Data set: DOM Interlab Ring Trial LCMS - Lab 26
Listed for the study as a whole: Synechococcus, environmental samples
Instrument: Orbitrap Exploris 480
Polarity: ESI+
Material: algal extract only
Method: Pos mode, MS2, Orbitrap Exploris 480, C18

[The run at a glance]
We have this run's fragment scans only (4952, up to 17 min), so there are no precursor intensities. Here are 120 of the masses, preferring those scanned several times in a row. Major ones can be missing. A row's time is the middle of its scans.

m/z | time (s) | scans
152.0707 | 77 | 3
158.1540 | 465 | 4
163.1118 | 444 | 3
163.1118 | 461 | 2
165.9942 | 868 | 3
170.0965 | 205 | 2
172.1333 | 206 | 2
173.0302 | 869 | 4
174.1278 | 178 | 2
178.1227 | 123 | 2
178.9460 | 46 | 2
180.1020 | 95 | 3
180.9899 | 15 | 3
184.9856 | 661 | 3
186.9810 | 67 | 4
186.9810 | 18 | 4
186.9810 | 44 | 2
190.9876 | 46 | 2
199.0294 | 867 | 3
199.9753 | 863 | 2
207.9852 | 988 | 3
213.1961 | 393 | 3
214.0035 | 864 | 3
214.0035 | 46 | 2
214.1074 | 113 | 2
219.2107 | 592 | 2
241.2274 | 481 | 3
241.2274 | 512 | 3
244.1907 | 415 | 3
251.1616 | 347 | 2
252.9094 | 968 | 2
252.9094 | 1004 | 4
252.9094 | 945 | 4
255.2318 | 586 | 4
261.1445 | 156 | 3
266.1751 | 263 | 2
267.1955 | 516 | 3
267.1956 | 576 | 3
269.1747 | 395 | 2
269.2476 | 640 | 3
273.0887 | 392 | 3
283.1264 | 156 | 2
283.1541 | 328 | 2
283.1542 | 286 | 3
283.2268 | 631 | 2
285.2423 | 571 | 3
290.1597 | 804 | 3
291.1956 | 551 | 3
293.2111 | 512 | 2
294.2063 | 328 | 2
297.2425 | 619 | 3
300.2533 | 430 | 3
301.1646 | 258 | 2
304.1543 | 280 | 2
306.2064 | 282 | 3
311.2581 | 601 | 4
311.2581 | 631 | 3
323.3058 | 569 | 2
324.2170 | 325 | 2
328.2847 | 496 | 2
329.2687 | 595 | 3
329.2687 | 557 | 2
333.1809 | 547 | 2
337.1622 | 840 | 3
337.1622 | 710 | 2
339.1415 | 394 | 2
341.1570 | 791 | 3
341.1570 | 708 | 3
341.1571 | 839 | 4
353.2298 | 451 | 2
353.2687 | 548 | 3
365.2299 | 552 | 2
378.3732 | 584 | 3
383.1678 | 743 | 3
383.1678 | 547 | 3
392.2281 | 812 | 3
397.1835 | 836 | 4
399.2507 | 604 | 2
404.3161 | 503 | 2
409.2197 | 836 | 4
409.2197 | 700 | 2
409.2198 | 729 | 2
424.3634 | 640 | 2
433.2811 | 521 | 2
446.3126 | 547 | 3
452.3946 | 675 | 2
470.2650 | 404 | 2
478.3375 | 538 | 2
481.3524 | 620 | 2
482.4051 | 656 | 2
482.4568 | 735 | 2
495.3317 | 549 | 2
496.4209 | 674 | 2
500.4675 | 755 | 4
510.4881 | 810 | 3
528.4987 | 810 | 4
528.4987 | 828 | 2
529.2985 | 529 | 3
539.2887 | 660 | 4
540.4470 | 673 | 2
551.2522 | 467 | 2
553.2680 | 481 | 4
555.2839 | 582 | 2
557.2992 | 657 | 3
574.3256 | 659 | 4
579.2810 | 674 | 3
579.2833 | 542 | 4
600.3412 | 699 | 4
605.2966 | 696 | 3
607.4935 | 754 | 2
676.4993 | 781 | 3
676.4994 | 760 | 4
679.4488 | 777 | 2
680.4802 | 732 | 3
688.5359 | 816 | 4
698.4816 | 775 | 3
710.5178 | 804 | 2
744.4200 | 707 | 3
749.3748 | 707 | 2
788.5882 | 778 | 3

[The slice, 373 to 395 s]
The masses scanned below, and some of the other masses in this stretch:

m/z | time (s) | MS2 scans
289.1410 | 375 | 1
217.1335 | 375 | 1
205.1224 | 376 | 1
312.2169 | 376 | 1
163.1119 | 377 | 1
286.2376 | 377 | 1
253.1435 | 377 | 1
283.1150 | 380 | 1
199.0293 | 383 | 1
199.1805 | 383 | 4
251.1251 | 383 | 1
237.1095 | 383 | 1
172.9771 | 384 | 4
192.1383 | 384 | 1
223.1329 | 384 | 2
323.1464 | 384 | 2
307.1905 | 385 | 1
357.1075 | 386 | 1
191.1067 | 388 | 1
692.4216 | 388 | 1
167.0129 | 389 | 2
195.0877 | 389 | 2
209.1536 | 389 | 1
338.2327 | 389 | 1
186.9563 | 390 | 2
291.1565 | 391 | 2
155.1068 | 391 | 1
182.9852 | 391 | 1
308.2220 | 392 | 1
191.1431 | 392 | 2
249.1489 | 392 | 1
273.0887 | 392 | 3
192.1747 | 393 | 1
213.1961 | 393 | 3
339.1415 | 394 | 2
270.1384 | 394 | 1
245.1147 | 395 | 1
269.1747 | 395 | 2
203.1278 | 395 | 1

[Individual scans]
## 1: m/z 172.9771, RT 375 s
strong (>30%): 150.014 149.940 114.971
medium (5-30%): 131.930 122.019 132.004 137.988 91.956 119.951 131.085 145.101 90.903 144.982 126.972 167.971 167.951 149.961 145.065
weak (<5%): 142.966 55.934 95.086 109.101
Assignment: Likely inorganic or metal-containing ion. (p = 0.80)

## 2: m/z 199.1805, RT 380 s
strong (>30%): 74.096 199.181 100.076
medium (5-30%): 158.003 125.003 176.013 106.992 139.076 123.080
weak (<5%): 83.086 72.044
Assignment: Tentatively 3-cyclohexyl-1,1-diethylurea, CCN(CC)C(=O)NC1CCCCC1 or a related isomer (C11H22N2O, [M+H]+). (p = 0.50). Class: Organic carbonic acids and derivatives.
Candidates for C11H22N2O [M+H]+, with the chance of each: 47% 3-cyclohexyl-1,1-diethylurea, CCN(CC)C(=O)NC1CCCCC1 | 53% not listed

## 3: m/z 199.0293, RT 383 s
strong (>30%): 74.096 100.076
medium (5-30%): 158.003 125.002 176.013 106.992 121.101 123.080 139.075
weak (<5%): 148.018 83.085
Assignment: Formula: undetermined. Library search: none.

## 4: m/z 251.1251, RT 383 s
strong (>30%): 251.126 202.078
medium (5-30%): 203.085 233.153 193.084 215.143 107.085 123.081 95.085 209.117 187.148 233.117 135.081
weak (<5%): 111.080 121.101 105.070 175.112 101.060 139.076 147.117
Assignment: Composition C12H20NaO4+; not identified further. This ion alone may not settle the call.

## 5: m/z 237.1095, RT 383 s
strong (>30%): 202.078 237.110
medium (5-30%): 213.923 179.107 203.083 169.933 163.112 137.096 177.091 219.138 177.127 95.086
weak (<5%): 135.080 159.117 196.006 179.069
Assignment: Ion formula probably C11H18NaO4+. The call may need more than this one scan. Some main peaks are unassigned, so the spectrum may be mixed.

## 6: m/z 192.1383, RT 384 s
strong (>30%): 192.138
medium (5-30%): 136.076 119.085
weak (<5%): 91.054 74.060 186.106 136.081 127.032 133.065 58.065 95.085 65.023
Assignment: Composition C12H18NO+; not identified further. (p = 0.98). Class: Benzene and substituted derivatives.
Candidates for C12H17NO [M+H]+, with the chance of each: 15% N-(1-phenylpropan-2-yl)propanamide, CCC(=O)NC(C)Cc1ccccc1 | 4% CC(=O)CNC(C)Cc1ccccc1 | 81% not listed

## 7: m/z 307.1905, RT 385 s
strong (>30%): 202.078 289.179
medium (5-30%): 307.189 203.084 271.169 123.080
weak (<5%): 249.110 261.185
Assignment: Neutral losses: H2O to 289.179. Ion formula probably C18H27O4+. The call may need more than this one scan.

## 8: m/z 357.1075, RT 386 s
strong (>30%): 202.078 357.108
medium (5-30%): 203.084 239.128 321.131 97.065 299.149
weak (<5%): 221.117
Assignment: Neutral losses: HCl to 321.131. Fragments with one fitting formula: 97.065 C6H9O+. Tentative formulas, best first: C21H22ClOS+, score 0.42. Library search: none.

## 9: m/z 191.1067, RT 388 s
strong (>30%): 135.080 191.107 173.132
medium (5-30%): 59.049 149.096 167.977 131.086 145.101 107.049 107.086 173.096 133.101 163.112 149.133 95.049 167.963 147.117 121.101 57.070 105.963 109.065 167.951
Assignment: Composition C12H15O2+; not identified further. (p = 1.00)

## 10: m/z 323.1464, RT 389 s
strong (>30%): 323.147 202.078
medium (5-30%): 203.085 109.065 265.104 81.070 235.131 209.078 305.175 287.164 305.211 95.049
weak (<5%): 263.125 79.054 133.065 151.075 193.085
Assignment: Ion formula probably C15H24NaO6+. The call may need more than this one scan.

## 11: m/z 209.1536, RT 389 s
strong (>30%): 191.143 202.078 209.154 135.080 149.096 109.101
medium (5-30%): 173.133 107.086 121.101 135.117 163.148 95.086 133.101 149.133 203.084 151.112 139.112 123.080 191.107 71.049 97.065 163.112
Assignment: Neutral losses: H2O to 191.143, 2 H2O to 173.133, CH2O2 to 163.148, C2H4O2 to 149.133. Likely formula C13H20O2 ([M+H]+, ion C13H21O2+). (p = 0.89)

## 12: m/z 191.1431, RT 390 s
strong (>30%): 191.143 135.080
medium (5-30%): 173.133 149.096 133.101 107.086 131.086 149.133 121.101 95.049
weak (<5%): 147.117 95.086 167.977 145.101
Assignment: Composition C13H19O+; not identified further. (p = 1.00)

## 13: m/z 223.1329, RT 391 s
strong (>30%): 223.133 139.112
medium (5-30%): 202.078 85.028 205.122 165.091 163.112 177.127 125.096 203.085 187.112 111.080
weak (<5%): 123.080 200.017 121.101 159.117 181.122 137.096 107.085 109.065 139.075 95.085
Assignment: Likely formula C13H18O3 ([M+H]+, ion C13H19O3+). (p = 0.92)

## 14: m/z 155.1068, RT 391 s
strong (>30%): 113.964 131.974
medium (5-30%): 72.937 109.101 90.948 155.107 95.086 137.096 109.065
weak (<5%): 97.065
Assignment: Neutral losses: CH2O2 to 109.101. Ion formula probably C9H15O2+. Some main peaks are unassigned, so the spectrum may be mixed.

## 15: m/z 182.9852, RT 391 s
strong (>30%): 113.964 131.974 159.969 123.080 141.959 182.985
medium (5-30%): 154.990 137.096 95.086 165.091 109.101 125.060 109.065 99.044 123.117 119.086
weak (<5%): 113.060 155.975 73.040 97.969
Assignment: Neutral losses: CO to 154.990. Formula: undetermined. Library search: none.

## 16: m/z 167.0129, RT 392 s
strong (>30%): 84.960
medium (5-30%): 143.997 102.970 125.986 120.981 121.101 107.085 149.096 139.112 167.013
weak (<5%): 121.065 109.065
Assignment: Likely inorganic or metal-containing ion. (p = 0.80)

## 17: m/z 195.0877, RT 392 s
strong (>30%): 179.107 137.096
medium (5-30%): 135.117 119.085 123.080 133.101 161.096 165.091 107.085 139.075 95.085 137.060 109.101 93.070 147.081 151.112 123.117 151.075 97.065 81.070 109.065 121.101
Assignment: Fragments with one fitting formula: 165.091 C10H13O2+, 139.075 C8H11O2+, 137.096 C9H13O+, 123.080 C8H11O+, 119.085 C9H11+. Formula: undetermined. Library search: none.

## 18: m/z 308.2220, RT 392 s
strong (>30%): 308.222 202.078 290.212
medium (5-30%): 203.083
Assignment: Neutral losses: H2O to 290.212. Ion formula probably C18H30NO3+.

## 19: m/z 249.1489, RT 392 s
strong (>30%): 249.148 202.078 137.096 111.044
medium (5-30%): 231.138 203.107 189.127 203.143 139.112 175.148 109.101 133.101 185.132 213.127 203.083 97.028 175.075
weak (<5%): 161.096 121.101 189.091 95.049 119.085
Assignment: Neutral losses: H2O to 231.138, CH2O2 to 203.143, C2H6O to 203.107, C2H4O2 to 189.127. Likely formula C15H20O3 ([M+H]+, ion C15H21O3+). (p = 0.81)

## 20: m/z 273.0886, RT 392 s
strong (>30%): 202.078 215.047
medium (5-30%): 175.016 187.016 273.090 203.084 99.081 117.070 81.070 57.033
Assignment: Fragments with one fitting formula: 117.070 C9H9+, 99.081 C6H11O+, 81.070 C6H9+, 57.033 C3H5O+. Tentative formulas, best first: C17H14NaO2+, score 0.20. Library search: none.

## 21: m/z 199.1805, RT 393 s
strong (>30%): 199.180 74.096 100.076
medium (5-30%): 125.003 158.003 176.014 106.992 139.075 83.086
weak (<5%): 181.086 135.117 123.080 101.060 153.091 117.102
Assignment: Tentatively 3-cyclohexyl-1,1-diethylurea, CCN(CC)C(=O)NC1CCCCC1 or a related isomer (C11H22N2O, [M+H]+). (p = 0.50). Class: Organic carbonic acids and derivatives.
Candidates for C11H22N2O [M+H]+, with the chance of each: 47% 3-cyclohexyl-1,1-diethylurea, CCN(CC)C(=O)NC1CCCCC1 | 53% not listed

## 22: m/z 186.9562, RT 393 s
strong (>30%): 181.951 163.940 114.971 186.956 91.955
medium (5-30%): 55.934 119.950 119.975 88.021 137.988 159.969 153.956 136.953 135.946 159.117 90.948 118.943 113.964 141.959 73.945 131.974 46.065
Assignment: Likely inorganic or metal-containing ion. (p = 0.80)

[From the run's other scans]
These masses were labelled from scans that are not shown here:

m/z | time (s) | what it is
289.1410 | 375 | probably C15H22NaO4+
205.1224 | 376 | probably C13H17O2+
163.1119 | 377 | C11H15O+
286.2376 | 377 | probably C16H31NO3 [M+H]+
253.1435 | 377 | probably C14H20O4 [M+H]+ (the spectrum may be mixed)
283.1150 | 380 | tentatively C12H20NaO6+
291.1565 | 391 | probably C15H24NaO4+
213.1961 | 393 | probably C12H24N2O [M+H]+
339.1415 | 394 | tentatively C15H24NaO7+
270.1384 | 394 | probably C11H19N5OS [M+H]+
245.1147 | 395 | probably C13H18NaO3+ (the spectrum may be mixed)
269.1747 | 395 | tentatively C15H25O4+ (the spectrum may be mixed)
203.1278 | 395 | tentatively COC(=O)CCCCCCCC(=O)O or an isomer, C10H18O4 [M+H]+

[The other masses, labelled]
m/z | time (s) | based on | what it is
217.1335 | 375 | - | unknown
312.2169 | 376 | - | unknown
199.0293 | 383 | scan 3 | unknown
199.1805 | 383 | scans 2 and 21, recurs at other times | tentatively 3-cyclohexyl-1,1-diethylurea or an isomer, C11H22N2O [M+H]+ (perhaps background, or a peak's tail)
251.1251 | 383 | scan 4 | probably C12H20NaO4+
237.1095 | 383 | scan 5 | tentatively C11H18NaO4+ (the spectrum may be mixed)
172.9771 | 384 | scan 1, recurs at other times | probably an inorganic or metal-containing ion (perhaps background, or a peak's tail)
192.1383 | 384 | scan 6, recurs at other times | C12H18NO+ (perhaps background, or a peak's tail)
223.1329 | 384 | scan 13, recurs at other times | probably C13H18O3 [M+H]+ (perhaps background, or a peak's tail)
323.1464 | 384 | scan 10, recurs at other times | tentatively C15H24NaO6+ (perhaps background, or a peak's tail)
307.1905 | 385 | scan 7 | tentatively C18H27O4+
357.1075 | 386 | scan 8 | unknown
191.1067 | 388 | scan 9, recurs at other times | C12H15O2+ (perhaps background, or a peak's tail)
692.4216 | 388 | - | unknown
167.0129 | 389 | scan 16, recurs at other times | probably an inorganic or metal-containing ion (perhaps background, or a peak's tail)
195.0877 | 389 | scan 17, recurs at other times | unknown (perhaps background, or a peak's tail)
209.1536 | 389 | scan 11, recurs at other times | probably C13H20O2 [M+H]+ (perhaps background, or a peak's tail)
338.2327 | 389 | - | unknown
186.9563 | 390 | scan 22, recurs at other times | probably an inorganic or metal-containing ion (perhaps background, or a peak's tail)
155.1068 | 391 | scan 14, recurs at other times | tentatively C9H15O2+ (the spectrum may be mixed) (perhaps background, or a peak's tail)
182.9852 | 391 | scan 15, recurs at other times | unknown (perhaps background, or a peak's tail)
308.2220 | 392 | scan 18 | tentatively C18H30NO3+
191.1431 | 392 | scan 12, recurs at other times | C13H19O+ (perhaps background, or a peak's tail)
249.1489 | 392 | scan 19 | probably C15H20O3 [M+H]+
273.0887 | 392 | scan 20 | unknown
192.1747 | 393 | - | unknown